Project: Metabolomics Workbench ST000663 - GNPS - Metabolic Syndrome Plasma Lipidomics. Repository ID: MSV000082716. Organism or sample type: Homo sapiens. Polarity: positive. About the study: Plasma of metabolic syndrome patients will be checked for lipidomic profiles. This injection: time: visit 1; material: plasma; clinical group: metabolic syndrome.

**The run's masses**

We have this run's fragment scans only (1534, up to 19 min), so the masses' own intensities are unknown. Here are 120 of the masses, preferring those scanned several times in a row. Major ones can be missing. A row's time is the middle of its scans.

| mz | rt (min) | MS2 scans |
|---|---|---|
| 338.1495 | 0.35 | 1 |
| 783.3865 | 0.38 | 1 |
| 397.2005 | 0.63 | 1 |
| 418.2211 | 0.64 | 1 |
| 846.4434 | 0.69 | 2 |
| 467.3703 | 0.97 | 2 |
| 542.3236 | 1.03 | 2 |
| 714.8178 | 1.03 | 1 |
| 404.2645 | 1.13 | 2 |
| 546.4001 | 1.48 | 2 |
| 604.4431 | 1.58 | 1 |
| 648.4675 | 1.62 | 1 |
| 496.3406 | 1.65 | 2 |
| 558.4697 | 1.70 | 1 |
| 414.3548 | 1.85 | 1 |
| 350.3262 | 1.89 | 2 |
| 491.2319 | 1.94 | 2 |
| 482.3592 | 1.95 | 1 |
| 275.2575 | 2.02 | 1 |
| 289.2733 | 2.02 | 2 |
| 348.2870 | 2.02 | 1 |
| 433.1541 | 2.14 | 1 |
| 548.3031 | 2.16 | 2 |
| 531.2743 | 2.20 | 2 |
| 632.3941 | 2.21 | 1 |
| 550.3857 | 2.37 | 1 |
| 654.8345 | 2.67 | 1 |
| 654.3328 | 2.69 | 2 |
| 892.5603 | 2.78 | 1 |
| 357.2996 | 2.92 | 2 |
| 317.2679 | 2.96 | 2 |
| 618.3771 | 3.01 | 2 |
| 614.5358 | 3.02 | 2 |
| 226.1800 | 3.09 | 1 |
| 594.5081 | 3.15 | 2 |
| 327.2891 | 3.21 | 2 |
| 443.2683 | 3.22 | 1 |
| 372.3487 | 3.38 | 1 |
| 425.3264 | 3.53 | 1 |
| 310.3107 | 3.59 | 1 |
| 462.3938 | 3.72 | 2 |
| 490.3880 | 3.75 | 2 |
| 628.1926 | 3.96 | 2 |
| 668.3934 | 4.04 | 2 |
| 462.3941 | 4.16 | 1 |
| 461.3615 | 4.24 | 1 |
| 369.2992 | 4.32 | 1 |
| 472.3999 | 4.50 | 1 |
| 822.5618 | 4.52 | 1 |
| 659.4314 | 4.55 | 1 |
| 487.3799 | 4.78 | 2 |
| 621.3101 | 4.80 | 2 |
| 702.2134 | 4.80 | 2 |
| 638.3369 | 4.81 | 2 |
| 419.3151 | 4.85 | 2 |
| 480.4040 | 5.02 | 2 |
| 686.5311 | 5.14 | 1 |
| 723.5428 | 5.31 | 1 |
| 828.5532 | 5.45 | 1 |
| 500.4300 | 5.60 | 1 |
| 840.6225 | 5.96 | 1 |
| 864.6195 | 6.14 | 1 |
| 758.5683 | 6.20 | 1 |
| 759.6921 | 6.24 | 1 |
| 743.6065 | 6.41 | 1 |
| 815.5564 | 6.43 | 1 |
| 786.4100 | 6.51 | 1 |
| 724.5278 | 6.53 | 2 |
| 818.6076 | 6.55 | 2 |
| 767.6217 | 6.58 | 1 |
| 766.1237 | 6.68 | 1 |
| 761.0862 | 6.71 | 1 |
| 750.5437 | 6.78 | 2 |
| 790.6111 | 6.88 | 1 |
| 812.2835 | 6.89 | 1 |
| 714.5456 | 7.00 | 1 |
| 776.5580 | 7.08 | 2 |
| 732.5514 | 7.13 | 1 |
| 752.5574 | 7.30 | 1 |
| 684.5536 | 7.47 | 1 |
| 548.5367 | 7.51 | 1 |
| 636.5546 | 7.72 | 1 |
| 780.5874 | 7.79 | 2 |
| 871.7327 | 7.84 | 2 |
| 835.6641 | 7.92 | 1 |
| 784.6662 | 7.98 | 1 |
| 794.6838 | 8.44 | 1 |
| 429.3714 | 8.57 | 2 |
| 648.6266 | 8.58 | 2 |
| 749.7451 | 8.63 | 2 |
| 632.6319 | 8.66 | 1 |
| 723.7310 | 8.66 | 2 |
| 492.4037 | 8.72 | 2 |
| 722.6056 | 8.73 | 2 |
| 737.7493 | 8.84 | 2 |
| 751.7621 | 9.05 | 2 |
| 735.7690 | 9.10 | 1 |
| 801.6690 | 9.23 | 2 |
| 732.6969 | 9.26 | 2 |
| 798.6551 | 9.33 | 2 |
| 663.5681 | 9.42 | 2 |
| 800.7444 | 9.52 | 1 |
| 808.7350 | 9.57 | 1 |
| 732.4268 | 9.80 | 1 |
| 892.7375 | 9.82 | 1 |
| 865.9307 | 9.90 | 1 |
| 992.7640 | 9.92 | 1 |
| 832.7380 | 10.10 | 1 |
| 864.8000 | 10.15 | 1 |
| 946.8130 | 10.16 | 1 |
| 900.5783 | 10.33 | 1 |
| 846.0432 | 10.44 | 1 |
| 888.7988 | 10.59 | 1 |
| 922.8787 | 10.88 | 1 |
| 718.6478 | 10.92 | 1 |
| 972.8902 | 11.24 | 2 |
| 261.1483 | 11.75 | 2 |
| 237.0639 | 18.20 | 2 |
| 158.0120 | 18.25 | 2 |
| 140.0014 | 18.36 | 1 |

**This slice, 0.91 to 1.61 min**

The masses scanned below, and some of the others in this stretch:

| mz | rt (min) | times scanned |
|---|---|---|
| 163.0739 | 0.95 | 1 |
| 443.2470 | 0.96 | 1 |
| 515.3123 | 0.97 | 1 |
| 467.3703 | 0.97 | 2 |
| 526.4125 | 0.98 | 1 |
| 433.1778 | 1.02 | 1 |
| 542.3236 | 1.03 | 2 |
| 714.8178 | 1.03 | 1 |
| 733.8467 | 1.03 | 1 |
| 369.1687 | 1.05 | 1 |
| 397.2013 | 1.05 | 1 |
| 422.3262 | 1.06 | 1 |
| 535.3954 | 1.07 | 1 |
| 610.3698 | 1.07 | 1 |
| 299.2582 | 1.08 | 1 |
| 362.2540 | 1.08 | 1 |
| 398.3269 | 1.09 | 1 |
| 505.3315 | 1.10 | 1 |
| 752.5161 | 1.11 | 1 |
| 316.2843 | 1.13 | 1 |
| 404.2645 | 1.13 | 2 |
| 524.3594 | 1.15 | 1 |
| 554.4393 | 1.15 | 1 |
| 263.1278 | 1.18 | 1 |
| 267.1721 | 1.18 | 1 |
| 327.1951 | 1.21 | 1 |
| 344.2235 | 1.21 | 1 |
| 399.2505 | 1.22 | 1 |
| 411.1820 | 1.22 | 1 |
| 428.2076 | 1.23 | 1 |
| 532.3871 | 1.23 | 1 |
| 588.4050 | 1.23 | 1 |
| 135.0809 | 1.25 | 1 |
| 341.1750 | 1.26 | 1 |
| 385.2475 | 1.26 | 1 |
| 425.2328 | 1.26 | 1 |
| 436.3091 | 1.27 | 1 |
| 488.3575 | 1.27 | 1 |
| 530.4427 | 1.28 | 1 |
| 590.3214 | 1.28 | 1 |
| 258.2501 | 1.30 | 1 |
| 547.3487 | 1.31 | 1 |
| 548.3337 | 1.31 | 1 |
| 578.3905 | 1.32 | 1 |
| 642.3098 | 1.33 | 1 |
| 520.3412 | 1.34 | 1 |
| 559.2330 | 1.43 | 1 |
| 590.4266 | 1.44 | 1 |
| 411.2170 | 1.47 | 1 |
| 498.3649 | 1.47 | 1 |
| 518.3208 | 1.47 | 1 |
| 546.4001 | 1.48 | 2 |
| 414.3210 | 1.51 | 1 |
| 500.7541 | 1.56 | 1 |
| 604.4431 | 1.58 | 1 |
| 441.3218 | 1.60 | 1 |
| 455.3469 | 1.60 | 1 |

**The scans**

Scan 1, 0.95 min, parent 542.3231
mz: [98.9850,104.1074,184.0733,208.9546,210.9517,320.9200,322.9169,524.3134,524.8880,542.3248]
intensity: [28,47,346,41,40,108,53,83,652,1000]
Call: Level 3: LPC 20:5 | C28H48NO7P | [M+H]+.
Peak formulas, by exact mass:
- 542.3248: C28H49NO7P+ (precursor)
- 524.3134: C28H47NO6P+ loss of H2O
- 184.0733: C5H15NO4P+
- 104.1074: C5H14NO+
- 98.9850: H4O4P+

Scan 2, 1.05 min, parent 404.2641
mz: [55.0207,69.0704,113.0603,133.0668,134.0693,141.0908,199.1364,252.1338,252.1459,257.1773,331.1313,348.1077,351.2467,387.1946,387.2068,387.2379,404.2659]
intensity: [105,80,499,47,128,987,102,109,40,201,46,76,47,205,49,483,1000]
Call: The ion is C20H38NO7+. Estimated probability 0.97.
Peak formulas, by exact mass:
- 404.2659: C20H38NO7+ (precursor)
- 387.2379: C20H35O7+ loss of NH3
- 257.1773: C17H23NO+•
- 252.1459: C10H22NO6+
- 199.1364: C14H17N+•
- 141.0908: C8H13O2+
- 113.0603: C6H9O2+
- 69.0704: C5H9+

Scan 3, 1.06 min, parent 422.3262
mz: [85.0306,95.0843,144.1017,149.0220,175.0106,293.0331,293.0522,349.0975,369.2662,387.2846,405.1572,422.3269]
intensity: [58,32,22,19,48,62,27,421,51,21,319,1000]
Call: Best ion formula, uncertain: C25H44NO4+. This spectrum alone may not be enough to confirm it.

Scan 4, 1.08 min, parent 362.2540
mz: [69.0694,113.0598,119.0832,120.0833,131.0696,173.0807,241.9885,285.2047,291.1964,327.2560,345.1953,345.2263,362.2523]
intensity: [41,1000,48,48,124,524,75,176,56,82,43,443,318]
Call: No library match. Candidate ion formulas, none certain: C18H36NO6+ 0.85. The first would be C18H32O6 as [M+NH4]+. Under C18H36NO6+: fragment formulas: 345.2263 C18H33O6+, 291.1964 C18H27O3+, 285.2047 C16H29O4+, 173.0807 C8H13O4+, 131.0696 C6H11O3+, 113.0598 C6H9O2+, 69.0694 C5H9+.

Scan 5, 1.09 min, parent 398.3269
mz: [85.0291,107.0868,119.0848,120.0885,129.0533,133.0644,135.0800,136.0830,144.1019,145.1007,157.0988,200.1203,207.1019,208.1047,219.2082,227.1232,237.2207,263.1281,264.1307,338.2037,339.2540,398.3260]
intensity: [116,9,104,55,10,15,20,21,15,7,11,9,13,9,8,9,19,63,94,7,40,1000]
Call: CAR 16:1, C23H43NO4, [M+H]+; acylcarnitine by its class-specific fragments.
Peak formulas, by exact mass:
- 398.3260: C23H44NO4+ (precursor)
- 339.2540: C20H35O4+ loss of C3H9N
- 237.2207: C16H29O+
- 207.1019: C12H15O3+
- 145.1007: C11H13+
- 144.1019: C7H14NO2+
- 135.0800: C9H11O+
- 133.0644: C9H9O+
- 119.0848: C9H11+
- 107.0868: C8H11+
- 85.0291: C4H5O2+

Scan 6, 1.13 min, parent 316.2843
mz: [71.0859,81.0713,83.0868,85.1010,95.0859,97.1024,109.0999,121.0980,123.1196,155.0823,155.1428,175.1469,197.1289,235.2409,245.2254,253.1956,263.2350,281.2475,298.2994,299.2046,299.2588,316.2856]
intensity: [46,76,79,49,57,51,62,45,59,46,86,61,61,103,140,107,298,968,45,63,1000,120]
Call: Ion C18H38NO3+, likely [M+NH4]+ of C18H34O3; structure open. Estimated probability 0.97. Likely class: Fatty Acyls.
Peak formulas, by exact mass:
- 316.2856: C18H38NO3+ (precursor)
- 299.2588: C18H35O3+ loss of NH3
- 281.2475: C18H33O2+ loss of H2O + NH3
- 245.2254: C18H29+
- 235.2409: C17H31+
- 155.1428: C10H19O+
- 97.1024: C7H13+
- 95.0859: C7H11+
- 85.1010: C6H13+
- 83.0868: C6H11+
- 71.0859: C5H11+
Candidates for C18H34O3 [M+NH4]+, with the chance of each:
- 19% 10-Oxooctadecanoic acid, CCCCCCCCC(=O)CCCCCCCCC(=O)O
- 13% FA 18:1+1O, CCCCCCCCC1OC1CCCCCCCC(=O)O
- 10% 9-Oxooctadecanoic acid, CCCCCCCCCC(=O)CCCCCCCC(=O)O
- 3% 8-oxo-octadecanoic acid, CCCCCCCCCCC(=O)CCCCCCC(=O)O
- 3% 12-Oxooctadecanoic acid, CCCCCCC(=O)CCCCCCCCCCC(=O)O
- 52% none of these

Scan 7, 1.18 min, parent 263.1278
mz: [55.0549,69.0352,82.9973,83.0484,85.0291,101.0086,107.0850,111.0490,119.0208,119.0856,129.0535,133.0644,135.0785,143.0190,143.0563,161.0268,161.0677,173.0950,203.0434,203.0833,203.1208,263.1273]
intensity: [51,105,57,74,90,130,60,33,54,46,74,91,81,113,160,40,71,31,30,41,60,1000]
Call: Best ion formula, uncertain: C15H19O4+. A better scan would help confirm this.

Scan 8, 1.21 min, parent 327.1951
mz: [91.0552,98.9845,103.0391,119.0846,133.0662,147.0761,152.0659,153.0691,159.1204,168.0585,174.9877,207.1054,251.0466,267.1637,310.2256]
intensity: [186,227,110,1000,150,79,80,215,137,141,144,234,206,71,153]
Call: Best ion formula, uncertain: C21H27O3+. A better scan would help confirm this. Estimated probability 0.71.
Peak formulas, by exact mass:
- 153.0691: C12H9+
- 119.0846: C9H11+
- 103.0391: C4H7O3+
- 91.0552: C7H7+

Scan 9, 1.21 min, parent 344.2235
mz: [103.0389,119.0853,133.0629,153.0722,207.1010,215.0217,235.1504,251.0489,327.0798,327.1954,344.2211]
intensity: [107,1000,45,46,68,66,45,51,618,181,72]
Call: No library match. No confident formula. By mass alone: 119.0853 C9H11+, 103.0389 C4H7O3+.

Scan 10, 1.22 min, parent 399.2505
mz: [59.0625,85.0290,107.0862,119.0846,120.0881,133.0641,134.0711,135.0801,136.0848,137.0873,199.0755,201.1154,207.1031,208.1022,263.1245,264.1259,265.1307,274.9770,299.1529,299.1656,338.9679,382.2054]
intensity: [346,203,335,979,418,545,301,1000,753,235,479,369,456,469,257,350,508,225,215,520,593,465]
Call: Best ion formula, uncertain: C18H40O7P+. A better scan would help confirm this.

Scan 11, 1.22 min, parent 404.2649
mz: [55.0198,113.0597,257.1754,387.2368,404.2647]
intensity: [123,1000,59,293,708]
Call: Ion C20H38NO7+, likely [M+NH4]+ of C20H34O7; structure open. A better scan would help confirm this. Estimated probability 0.78.
Peak formulas, by exact mass:
- 404.2647: C20H38NO7+ (precursor)
- 387.2368: C20H35O7+ loss of NH3
- 257.1754: C14H25O4+
- 113.0597: C6H9O2+

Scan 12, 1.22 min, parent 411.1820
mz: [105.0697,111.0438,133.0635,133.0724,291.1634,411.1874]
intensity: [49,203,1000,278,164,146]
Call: Best ion formula, uncertain: C24H27O6+. A better scan would help confirm this.

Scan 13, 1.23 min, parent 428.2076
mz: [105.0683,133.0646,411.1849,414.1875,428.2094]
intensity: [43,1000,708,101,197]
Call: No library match. Candidate ion formulas, none certain: C21H34NO6S+ 0.31.

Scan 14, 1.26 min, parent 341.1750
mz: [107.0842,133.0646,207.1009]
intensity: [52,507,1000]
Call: Ion C21H25O4+, likely [M+H]+ of C21H24O4; structure open. Estimated probability 0.75.
Peak formulas, by exact mass:
- 207.1009: C12H15O3+
- 133.0646: C9H9O+
Candidates for C21H24O4 [M+H]+, with the chance of each:
- 16% Bisphenol A diglycidyl ether, CC(C)(c1ccc(OCC2CO2)cc1)c1ccc(OCC2CO2)cc1
- 84% none of these

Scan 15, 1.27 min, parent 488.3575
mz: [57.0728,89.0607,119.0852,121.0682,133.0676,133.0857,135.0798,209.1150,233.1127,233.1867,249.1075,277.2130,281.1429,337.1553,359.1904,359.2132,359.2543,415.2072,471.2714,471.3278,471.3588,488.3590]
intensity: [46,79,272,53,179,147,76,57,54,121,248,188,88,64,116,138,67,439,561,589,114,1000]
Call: The ion is C26H50NO7+. A better scan would help confirm this.

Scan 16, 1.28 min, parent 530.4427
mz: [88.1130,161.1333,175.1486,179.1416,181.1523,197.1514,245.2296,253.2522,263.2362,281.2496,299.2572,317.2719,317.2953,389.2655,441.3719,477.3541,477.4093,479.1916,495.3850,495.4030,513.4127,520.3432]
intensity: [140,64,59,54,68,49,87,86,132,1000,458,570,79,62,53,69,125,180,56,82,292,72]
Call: Ion C30H60NO6+, likely [M+NH4]+ of C30H56O6; structure open. Estimated probability 0.82.
Peak formulas, by exact mass:
- 513.4127: C30H57O6+ loss of NH3
- 495.4030: C30H55O5+ loss of H2O + NH3
- 441.3719: C30H49O2+
- 299.2572: C18H35O3+
- 281.2496: C18H33O2+
- 263.2362: C18H31O+
- 253.2522: C17H33O+
- 175.1486: C13H19+
- 161.1333: C12H17+

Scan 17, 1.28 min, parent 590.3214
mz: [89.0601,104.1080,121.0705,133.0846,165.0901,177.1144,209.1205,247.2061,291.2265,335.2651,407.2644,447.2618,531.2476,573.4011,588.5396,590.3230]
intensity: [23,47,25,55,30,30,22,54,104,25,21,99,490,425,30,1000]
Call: Likely the lipid LPC 22:6 (C30H50NO7P, [M+Na]+).

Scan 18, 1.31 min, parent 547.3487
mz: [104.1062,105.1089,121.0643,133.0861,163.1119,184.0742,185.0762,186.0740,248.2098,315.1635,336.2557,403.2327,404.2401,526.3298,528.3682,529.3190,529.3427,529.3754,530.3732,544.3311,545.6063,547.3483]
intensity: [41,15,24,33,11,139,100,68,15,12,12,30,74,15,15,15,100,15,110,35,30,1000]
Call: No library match. No confident formula. Losses from the precursor: H2O to 529.3427. By mass alone: 104.1062 C5H14NO+. Commonly read as 104.1062 (choline), though other structures fit.

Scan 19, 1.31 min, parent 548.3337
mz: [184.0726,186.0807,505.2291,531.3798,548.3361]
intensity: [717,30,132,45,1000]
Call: Best ion formula, uncertain: C27H51NO8P+. Estimated probability 0.82.
Peak formulas, by exact mass:
- 548.3361: C27H51NO8P+ (precursor)
- 184.0726: C5H15NO4P+

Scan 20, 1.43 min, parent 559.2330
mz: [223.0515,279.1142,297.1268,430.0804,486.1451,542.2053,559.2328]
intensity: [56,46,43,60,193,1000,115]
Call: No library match. No confident formula. Losses from the precursor: NH3 to 542.2053.

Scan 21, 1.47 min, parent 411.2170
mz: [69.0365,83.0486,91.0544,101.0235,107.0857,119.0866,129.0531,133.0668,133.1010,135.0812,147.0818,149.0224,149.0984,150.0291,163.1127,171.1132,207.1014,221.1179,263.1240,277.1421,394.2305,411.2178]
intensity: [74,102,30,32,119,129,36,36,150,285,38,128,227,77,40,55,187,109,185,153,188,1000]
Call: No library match. No confident formula. By mass alone: 163.1127 C11H15O+, 135.0812 C9H11O+, 133.1010 C10H13+, 119.0866 C9H11+, 107.0857 C8H11+, 101.0235 C4H5O3+, 91.0544 C7H7+.

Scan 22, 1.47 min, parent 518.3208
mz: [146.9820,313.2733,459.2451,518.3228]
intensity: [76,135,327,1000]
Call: Tentatively the lipid LPC 16:0 (C24H50NO7P, [M+Na]+). Estimated probability 0.63.
Peak formulas, by exact mass:
- 518.3228: C24H50NNaO7P+ (precursor)
- 459.2451: C21H41NaO7P+ loss of C3H9N
- 313.2733: C19H37O3+
- 146.9820: C2H5NaO4P+

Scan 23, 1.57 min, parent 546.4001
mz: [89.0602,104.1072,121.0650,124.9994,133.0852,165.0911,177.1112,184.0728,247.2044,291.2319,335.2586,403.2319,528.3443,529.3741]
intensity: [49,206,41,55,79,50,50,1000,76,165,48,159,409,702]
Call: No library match. No confident formula. Losses from the precursor: NH3 to 529.3741. By mass alone: 104.1072 C5H14NO+. Commonly read as 104.1072 (choline), though other structures fit.

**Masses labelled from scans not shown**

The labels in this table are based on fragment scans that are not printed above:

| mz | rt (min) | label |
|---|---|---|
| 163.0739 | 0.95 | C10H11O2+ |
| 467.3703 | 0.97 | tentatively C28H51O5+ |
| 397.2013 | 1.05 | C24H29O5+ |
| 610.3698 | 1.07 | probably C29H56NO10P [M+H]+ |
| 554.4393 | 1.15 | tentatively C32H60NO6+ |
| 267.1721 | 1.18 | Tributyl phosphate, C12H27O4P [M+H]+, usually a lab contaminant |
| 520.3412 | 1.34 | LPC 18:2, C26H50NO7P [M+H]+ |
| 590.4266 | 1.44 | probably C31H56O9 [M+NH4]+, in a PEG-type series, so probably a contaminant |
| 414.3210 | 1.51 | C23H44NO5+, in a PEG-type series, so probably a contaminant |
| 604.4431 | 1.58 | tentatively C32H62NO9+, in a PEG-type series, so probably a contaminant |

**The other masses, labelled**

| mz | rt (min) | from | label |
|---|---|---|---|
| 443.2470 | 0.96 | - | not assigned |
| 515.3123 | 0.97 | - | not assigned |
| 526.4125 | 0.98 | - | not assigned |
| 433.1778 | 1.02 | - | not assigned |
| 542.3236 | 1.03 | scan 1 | LPC 20:5, C28H48NO7P [M+H]+ |
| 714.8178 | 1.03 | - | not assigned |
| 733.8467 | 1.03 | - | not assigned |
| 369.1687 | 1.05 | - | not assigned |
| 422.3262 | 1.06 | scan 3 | tentatively C25H44NO4+ |
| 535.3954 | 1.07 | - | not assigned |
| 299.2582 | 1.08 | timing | probably [M+H]+ of the molecule that gives 316.2843 (C18H34O3) |
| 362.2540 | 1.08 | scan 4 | not assigned |
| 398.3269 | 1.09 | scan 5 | CAR 16:1, C23H43NO4 [M+H]+ |
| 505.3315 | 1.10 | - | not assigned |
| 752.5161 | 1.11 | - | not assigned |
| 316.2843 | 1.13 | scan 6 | probably C18H34O3 [M+NH4]+ |
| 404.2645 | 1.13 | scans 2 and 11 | probably C20H34O7 [M+NH4]+ |
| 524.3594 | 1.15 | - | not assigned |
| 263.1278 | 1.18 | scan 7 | tentatively C15H19O4+ |
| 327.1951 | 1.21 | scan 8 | tentatively C21H27O3+ |
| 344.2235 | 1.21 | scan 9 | not assigned |
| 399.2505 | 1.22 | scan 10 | tentatively C18H40O7P+ |
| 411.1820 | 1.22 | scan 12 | tentatively C24H27O6+ |
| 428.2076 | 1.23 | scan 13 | not assigned |
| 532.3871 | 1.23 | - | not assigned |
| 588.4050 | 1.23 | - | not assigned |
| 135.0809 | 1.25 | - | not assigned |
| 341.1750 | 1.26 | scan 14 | probably C21H24O4 [M+H]+ |
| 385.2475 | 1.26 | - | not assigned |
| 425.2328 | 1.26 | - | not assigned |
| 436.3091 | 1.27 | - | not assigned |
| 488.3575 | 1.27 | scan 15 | probably C26H50NO7+ |
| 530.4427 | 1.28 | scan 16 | probably C30H56O6 [M+NH4]+ |
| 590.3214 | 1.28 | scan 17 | likely LPC 22:6, C30H50NO7P [M+Na]+ |
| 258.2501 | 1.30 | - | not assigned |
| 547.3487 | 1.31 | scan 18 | not assigned |
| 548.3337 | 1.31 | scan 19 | tentatively C27H51NO8P+ |
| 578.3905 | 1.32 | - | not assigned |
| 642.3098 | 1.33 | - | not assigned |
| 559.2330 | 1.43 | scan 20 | not assigned |
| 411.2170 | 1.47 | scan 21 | not assigned |
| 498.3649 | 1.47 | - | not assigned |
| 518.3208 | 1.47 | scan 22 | tentatively LPC 16:0, C24H50NO7P [M+Na]+ |
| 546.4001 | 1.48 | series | probably an ethoxylated polymer, one of a series 44.026 Da apart in neutral mass |
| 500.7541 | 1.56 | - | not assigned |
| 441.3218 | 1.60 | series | probably an ethoxylated polymer, one of a series 44.026 Da apart in neutral mass |
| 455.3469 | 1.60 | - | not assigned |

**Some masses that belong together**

- At 1.13 min, 2 masses probably come from one molecule, C18H34O3: 316.2843 [M+NH4]+ and 299.2582 [M+H]+.